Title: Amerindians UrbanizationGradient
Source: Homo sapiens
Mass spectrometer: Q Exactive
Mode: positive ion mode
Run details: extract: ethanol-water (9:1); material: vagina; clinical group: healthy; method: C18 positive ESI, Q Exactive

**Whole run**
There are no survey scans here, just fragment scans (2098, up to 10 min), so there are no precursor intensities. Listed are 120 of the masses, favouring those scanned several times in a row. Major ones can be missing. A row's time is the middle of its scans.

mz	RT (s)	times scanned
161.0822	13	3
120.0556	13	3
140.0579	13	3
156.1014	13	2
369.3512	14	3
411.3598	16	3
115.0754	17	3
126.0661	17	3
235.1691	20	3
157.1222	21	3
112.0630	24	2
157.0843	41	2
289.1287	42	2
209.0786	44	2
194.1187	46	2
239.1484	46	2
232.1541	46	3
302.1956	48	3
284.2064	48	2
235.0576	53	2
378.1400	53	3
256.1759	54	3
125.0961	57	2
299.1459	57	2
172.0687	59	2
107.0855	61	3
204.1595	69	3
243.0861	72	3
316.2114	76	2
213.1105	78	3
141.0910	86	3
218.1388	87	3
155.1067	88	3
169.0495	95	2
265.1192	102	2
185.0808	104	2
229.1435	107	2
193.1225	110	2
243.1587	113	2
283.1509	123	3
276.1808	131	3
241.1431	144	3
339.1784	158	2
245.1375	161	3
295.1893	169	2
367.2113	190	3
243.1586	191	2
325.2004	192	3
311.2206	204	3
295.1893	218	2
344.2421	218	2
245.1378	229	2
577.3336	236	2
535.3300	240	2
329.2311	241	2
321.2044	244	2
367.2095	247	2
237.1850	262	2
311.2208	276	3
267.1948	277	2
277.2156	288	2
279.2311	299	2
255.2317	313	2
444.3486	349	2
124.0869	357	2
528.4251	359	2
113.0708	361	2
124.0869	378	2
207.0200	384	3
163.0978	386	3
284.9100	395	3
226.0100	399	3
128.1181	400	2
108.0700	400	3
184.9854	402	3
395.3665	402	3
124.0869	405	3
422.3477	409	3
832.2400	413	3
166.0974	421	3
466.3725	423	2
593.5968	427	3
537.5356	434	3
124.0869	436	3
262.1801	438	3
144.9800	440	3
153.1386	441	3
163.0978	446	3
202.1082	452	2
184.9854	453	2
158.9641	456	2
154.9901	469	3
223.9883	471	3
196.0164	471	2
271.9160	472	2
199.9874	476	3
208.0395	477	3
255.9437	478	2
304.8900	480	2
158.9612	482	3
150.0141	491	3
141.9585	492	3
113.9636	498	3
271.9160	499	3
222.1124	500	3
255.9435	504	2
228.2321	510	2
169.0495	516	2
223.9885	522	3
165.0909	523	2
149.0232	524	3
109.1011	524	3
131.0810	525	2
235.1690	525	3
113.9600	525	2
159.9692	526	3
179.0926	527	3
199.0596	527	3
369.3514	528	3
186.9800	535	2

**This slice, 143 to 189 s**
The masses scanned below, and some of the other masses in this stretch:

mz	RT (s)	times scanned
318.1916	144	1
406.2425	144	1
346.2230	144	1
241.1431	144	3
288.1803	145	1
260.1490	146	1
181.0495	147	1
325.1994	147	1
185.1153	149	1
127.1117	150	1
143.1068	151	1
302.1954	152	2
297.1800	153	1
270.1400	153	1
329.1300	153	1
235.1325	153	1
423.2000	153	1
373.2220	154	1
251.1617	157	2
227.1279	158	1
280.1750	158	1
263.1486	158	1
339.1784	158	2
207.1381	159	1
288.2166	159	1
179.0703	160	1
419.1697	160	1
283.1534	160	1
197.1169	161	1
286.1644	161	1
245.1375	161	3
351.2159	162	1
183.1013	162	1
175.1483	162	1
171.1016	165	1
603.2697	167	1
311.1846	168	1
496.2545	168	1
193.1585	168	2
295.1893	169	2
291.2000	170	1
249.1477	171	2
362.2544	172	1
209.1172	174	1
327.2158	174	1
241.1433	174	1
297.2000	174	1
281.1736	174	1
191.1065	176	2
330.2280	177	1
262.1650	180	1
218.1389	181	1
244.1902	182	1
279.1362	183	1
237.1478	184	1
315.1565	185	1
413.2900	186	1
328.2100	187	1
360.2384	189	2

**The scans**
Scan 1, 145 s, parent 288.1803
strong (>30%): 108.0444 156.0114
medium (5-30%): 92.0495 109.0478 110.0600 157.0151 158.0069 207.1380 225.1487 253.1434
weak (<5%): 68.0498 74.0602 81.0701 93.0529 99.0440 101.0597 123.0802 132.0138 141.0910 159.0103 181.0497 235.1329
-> Ion formula probably C14H26NO5+. A better scan would help confirm this.

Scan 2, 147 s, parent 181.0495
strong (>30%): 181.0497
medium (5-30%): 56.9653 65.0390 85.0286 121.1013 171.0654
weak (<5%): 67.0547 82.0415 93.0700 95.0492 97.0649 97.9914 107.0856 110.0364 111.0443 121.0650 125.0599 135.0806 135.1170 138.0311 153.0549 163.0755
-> [M+H-H2O]+ of C9H10O5; best candidate, uncertain: Syringic acid, COc1cc(C(=O)O)cc(OC)c1O.

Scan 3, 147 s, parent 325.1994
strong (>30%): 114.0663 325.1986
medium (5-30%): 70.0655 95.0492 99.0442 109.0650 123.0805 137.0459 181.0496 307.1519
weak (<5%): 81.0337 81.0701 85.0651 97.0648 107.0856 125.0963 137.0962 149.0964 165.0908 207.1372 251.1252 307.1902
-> Neutral losses: H2O to 307.1902. Low-mass fragments fit 149.0964 C10H13O+, 109.0650 C7H9O+, 107.0856 C8H11+, 85.0651 C5H9O+, 81.0701 C6H9+, 81.0337 C5H5O+, 70.0655 C4H8N+.

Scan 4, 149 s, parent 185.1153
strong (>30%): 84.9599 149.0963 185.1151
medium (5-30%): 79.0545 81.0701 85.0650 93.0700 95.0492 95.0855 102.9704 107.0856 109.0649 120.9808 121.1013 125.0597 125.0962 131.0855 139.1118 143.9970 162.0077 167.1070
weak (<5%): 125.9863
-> Low-mass fragments fit 95.0855 C7H11+.

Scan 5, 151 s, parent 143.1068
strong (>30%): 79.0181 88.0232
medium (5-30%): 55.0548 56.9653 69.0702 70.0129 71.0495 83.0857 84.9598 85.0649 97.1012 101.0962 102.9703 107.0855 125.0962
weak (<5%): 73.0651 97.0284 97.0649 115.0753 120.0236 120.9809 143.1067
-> C8H15O2+; most likely C8H14O2 as [M+H]+. No structure assigned. Much of the strong signal is not assigned to this ion.

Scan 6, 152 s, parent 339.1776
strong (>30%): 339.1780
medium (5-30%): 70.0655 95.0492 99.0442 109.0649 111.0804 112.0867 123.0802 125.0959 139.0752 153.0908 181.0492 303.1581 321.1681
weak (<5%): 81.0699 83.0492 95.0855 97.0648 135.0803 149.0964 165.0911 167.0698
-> Neutral losses: H2O to 321.1681, 2 H2O to 303.1581. Formula candidates: C14H23N6O4+ 0.77. If right, neutral C14H22N6O4, [M+H]+. Under C14H23N6O4+: assigned ions: 321.1681 C14H21N6O3+, 303.1581 C14H19N6O2+, 181.0492 C9H9O4+, 167.0698 C9H11O3+, 165.0911 C10H13O2+, 153.0908 C9H13O2+, 149.0964 C10H13O+, 139.0752 C8H11O2+, 112.0867 C5H10N3+, 111.0804 C7H11O+, 109.0649 C7H9O+, 99.0442 C5H7O2+, 97.0648 C6H9O+, 95.0855 C7H11+, 95.0492 C6H7O+, 83.0492 C5H7O+, 81.0699 C6H9+, 70.0655 C4H8N+.

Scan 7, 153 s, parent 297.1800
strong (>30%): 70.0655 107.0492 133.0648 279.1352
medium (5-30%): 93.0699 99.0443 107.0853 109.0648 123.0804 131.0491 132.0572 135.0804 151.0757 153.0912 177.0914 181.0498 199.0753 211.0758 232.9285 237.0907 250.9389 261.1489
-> Ion formula probably C15H25N2O4+. A better scan would help confirm this.
Assigned peaks: 70.0655 = C4H8N+ | 93.0699 = C7H9+ | 99.0443 = C5H7O2+ | 107.0492 = C7H7O+ | 107.0853 = C8H11+ | 109.0648 = C7H9O+ | 131.0491 = C9H7O+ | 132.0572 = C9H8O+• | 133.0648 = C9H9O+ | 151.0757 = C9H11O2+ | 153.0912 = C9H13O2+ | 177.0914 = C11H13O2+ | 181.0498 = C9H9O4+

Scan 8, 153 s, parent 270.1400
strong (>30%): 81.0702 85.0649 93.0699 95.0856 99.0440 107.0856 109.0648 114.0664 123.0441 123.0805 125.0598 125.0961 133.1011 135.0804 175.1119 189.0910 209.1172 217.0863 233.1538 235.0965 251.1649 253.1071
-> No confident match or formula.

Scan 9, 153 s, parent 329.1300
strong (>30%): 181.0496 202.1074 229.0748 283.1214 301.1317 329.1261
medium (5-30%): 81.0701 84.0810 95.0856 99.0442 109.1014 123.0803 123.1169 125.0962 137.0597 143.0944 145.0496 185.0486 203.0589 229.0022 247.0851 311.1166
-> Low-mass fragments fit 123.1169 C9H15+, 109.1014 C8H13+, 95.0856 C7H11+, 84.0810 C5H10N+, 81.0701 C6H9+.

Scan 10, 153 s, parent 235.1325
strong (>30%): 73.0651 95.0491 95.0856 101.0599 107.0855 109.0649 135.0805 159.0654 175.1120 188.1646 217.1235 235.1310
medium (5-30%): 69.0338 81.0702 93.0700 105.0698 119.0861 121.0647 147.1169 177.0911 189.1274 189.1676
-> Neutral losses: CH2O2 to 189.1274, C2H4O2 to 175.1120. Low-mass fragments fit 147.1169 C11H15+, 119.0861 C9H11+, 107.0855 C8H11+, 105.0698 C8H9+, 101.0599 C5H9O2+, 95.0856 C7H11+, 93.0700 C7H9+, 81.0702 C6H9+, 73.0651 C4H9O+, 69.0338 C4H5O+.

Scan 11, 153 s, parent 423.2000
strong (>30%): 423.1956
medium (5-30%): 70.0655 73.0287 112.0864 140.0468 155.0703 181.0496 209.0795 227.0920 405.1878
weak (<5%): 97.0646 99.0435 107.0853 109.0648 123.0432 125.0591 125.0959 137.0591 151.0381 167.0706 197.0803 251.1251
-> Low-mass fragments fit 112.0864 C5H10N3+, 107.0853 C8H11+, 73.0287 C3H5O2+, 70.0655 C4H8N+.

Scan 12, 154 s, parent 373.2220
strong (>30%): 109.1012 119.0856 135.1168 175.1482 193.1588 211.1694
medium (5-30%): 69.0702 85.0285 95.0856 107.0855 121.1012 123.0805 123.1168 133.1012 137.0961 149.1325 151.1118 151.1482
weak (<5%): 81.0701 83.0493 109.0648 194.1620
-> C19H33O7+; most likely C19H32O7 as [M+H]+. No structure assigned. Likely class: Fatty Acyls.
Ranked candidates for C19H32O7 [M+H]+: CC1=CC(=O)CC(C)(C)C1CCC(C)OC1OC(CO)C(O)C(O)C1O: 12% | other: 88%
Assigned peaks: 69.0702 = C5H9+ | 81.0701 = C6H9+ | 83.0493 = C5H7O+ | 85.0285 = C4H5O2+ | 95.0856 = C7H11+ | 107.0855 = C8H11+ | 109.1012 = C8H13+ | 119.0856 = C9H11+ | 123.1168 = C9H15+ | 135.1168 = C10H15+ | 137.0961 = C9H13O+ | 149.1325 = C11H17+ | 151.1118 = C10H15O+ | 151.1482 = C11H19+ | 175.1482 = C13H19+ | 193.1588 = C13H21O+ | 211.1694 = C13H23O2+

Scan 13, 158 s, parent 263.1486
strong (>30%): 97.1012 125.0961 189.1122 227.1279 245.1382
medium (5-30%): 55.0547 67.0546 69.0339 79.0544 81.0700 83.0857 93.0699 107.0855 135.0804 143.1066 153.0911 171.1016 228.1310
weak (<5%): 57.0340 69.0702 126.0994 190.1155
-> C12H22O6, [M+H]+: MG 9:1;O2 or an isomer (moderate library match). Compound class: monoacylglycerol.
Assigned peaks: 55.0547 = C4H7+ | 57.0340 = C3H5O+ | 67.0546 = C5H7+ | 69.0339 = C4H5O+ | 69.0702 = C5H9+ | 79.0544 = C6H7+ | 81.0700 = C6H9+ | 83.0857 = C6H11+ | 93.0699 = C7H9+ | 97.1012 = C7H13+ | 107.0855 = C8H11+ | 143.1066 = C8H15O2+ | 153.0911 = C9H13O2+ | 171.1016 = C9H15O3+ | 189.1122 = C9H17O4+ | 227.1279 = C12H19O4+ | 245.1382 = C12H21O5+

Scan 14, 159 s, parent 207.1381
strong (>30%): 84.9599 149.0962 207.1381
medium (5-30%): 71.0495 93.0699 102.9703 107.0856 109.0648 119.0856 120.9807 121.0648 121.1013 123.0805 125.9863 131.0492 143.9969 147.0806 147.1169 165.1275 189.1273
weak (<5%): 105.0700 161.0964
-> Ion formula C13H19O2+; adduct and structure open.

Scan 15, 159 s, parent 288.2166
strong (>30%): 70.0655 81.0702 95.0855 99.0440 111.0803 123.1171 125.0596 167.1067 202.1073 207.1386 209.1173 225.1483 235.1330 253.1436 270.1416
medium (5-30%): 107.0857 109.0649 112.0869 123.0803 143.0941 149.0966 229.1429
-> Ion formula probably C15H30NO4+. A better scan would help confirm this.
Assigned peaks: 81.0702 = C6H9+ | 95.0855 = C7H11+ | 99.0440 = C5H7O2+ | 107.0857 = C8H11+ | 109.0649 = C7H9O+ | 111.0803 = C7H11O+ | 123.1171 = C9H15+ | 125.0596 = C7H9O2+ | 149.0966 = C10H13O+ | 202.1073 = C9H16NO4+ | 207.1386 = C13H19O2+ | 225.1483 = C13H21O3+ | 229.1429 = C12H21O4+

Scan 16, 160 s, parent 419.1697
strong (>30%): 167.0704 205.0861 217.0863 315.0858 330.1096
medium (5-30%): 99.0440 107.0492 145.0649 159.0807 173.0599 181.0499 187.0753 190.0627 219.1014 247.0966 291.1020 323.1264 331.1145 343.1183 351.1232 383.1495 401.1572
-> [M+H]+ of C22H26O8; probably syringaresinol, COc1cc(C2OCC3C(c4cc(OC)c(O)c(OC)c4)OCC23)cc(OC)c1O or a near isomer.
Ranked candidates for C22H26O8 [M+H]+: syringaresinol, COc1cc(C2OCC3C(c4cc(OC)c(O)c(OC)c4)OCC23)cc(OC)c1O: 41% | other: 59%
Assigned peaks: 99.0440 = C5H7O2+ | 107.0492 = C7H7O+ | 145.0649 = C10H9O+ | 159.0807 = C11H11O+ | 167.0704 = C9H11O3+ | 173.0599 = C11H9O2+ | 181.0499 = C9H9O4+ | 187.0753 = C12H11O2+ | 205.0861 = C12H13O3+ | 217.0863 = C13H13O3+ | 219.1014 = C13H15O3+ | 247.0966 = C14H15O4+ | 291.1020 = C19H15O3+ | 315.0858 = C17H15O6+ | 323.1264 = C20H19O4+ | 330.1096 = C18H18O6+• | 343.1183 = C19H19O6+ | 351.1232 = C21H19O5+ | 383.1495 = C22H23O6+

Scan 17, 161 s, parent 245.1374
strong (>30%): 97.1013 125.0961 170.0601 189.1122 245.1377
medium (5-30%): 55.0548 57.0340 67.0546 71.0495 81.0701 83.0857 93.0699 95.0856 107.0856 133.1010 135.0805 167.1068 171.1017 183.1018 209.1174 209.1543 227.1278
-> Comes out with scan 13, and the two masses fit one molecule, C12H22O6, as [M+H]+ there and [M+H-H2O]+ here. The ion is then C12H21O5+.
Assigned peaks: 55.0548 = C4H7+ | 57.0340 = C3H5O+ | 67.0546 = C5H7+ | 71.0495 = C4H7O+ | 81.0701 = C6H9+ | 83.0857 = C6H11+ | 93.0699 = C7H9+ | 95.0856 = C7H11+ | 97.1013 = C7H13+ | 107.0856 = C8H11+ | 167.1068 = C10H15O2+ | 171.1017 = C9H15O3+ | 183.1018 = C10H15O3+ | 189.1122 = C9H17O4+ | 209.1174 = C12H17O3+ | 227.1278 = C12H19O4+ | 245.1377 = C12H21O5+ (precursor)

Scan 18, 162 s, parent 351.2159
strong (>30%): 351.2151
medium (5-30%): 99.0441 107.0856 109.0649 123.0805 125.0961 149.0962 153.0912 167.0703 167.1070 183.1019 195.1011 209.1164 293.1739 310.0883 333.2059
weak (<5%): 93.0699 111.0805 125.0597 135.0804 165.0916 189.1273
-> Ion formula C20H31O5+; adduct and structure open. A better scan would help confirm this.
Assigned peaks: 93.0699 = C7H9+ | 99.0441 = C5H7O2+ | 107.0856 = C8H11+ | 109.0649 = C7H9O+ | 111.0805 = C7H11O+ | 125.0597 = C7H9O2+ | 149.0962 = C10H13O+ | 153.0912 = C9H13O2+ | 165.0916 = C10H13O2+ | 167.0703 = C9H11O3+ | 167.1070 = C10H15O2+ | 183.1019 = C10H15O3+ | 189.1273 = C13H17O+ | 195.1011 = C11H15O3+ | 209.1164 = C12H17O3+ | 293.1739 = C17H25O4+ | 333.2059 = C20H29O4+ | 351.2151 = C20H31O5+ (precursor)

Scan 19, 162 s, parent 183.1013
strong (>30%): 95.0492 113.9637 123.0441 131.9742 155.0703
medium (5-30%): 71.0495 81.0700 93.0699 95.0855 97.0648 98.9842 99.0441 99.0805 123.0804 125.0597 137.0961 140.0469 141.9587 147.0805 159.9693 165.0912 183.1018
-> C10H15O3+; most likely C10H14O3 as [M+H]+. No structure assigned.
Assigned peaks: 71.0495 = C4H7O+ | 81.0700 = C6H9+ | 93.0699 = C7H9+ | 95.0492 = C6H7O+ | 95.0855 = C7H11+ | 97.0648 = C6H9O+ | 99.0441 = C5H7O2+ | 99.0805 = C6H11O+ | 123.0441 = C7H7O2+ | 125.0597 = C7H9O2+ | 137.0961 = C9H13O+ | 140.0469 = C7H8O3+• | 147.0805 = C10H11O+ | 155.0703 = C8H11O3+ | 165.0912 = C10H13O2+ | 183.1018 = C10H15O3+ (precursor)

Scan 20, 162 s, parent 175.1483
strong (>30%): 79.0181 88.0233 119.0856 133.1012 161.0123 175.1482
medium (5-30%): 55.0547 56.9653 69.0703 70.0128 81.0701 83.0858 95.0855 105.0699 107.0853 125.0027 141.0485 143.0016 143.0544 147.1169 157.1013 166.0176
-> Ion formula C13H19+; adduct and structure open.

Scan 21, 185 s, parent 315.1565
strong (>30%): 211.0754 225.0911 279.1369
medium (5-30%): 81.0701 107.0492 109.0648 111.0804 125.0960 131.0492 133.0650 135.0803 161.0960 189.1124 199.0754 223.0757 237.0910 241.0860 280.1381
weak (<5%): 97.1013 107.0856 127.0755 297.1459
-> Ion formula probably C17H24NaO4+. This ion alone may not settle the call.

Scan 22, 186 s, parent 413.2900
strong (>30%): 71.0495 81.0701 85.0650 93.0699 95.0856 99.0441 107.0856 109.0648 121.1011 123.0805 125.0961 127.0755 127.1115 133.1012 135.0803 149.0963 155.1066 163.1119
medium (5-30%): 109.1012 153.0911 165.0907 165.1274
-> Ion formula probably C23H41O6+.
Assigned peaks: 71.0495 = C4H7O+ | 81.0701 = C6H9+ | 85.0650 = C5H9O+ | 93.0699 = C7H9+ | 95.0856 = C7H11+ | 99.0441 = C5H7O2+ | 107.0856 = C8H11+ | 109.0648 = C7H9O+ | 109.1012 = C8H13+ | 127.0755 = C7H11O2+ | 127.1115 = C8H15O+ | 149.0963 = C10H13O+ | 153.0911 = C9H13O2+ | 155.1066 = C9H15O2+ | 163.1119 = C11H15O+ | 165.0907 = C10H13O2+ | 165.1274 = C11H17O+

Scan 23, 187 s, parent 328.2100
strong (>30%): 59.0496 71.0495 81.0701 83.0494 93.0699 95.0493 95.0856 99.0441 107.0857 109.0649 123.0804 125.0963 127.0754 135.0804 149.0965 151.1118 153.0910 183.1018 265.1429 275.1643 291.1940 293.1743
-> Ion formula probably C17H30NO5+. A better scan would help confirm this.
Assigned peaks: 59.0496 = C3H7O+ | 71.0495 = C4H7O+ | 81.0701 = C6H9+ | 83.0494 = C5H7O+ | 93.0699 = C7H9+ | 95.0493 = C6H7O+ | 95.0856 = C7H11+ | 99.0441 = C5H7O2+ | 107.0857 = C8H11+ | 109.0649 = C7H9O+ | 127.0754 = C7H11O2+ | 149.0965 = C10H13O+ | 151.1118 = C10H15O+ | 153.0910 = C9H13O2+ | 183.1018 = C10H15O3+ | 265.1429 = C15H21O4+ | 275.1643 = C17H23O3+ | 293.1743 = C17H25O4+

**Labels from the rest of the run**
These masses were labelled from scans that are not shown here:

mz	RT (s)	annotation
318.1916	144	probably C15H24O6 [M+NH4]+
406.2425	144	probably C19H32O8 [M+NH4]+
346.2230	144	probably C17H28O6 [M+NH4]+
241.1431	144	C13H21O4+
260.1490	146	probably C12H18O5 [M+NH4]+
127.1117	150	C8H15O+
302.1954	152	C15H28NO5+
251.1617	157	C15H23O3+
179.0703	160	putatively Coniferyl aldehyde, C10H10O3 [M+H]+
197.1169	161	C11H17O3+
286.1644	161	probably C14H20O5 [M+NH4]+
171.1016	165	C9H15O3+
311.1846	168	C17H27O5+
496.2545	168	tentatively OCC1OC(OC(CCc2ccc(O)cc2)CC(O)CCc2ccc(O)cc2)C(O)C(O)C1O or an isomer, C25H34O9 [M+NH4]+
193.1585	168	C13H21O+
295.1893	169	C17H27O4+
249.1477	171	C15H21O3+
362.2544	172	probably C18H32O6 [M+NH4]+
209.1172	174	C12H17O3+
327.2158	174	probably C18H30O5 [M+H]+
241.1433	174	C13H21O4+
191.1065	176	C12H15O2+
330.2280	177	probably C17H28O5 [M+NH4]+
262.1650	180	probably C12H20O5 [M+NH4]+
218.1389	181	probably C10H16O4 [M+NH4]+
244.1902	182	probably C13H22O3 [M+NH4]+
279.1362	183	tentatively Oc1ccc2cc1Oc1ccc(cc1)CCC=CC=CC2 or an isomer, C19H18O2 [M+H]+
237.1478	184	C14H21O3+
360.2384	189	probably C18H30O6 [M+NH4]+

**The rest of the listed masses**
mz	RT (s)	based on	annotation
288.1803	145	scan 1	tentatively C14H26NO5+
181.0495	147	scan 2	tentatively Syringic acid, C9H10O5 [M+H-H2O]+
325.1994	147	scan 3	unassigned
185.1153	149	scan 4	unassigned
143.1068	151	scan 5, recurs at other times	probably C8H14O2 [M+H]+ (the spectrum may be mixed) (perhaps background, or a peak's tail)
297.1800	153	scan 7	tentatively C15H25N2O4+
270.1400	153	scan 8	unassigned
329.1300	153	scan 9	unassigned
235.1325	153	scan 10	unassigned
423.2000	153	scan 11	unassigned
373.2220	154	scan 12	probably C19H32O7 [M+H]+
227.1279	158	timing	probably [M+H-2H2O]+ of the molecule that gives 263.1486 (tentatively MG 9:1;O2 or an isomer)
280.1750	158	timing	probably [M+NH4]+ of the molecule that gives 263.1486 (tentatively MG 9:1;O2 or an isomer)
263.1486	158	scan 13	tentatively MG 9:1;O2 or an isomer, C12H22O6 [M+H]+
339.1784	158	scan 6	unassigned
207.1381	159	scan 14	probably C13H19O2+
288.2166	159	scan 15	tentatively C15H30NO4+
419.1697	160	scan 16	likely syringaresinol or an isomer, C22H26O8 [M+H]+
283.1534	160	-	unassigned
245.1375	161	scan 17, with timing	probably [M+H-H2O]+ of the molecule that gives 263.1486 (tentatively MG 9:1;O2 or an isomer)
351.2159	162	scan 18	probably C20H31O5+
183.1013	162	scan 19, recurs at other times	probably C10H14O3 [M+H]+ (perhaps background, or a peak's tail)
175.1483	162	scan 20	probably C13H19+
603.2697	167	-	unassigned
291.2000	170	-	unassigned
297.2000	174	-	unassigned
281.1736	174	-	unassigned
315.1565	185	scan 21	tentatively C17H24NaO4+
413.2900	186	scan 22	tentatively C23H41O6+
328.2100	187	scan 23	tentatively C17H30NO5+

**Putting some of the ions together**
- At 158 s, 4 masses probably come from one molecule, tentatively MG 9:1;O2 or an isomer (C12H22O6): 263.1486 [M+H]+, 280.1750 [M+NH4]+, 245.1375 [M+H-H2O]+ and 227.1279 [M+H-2H2O]+.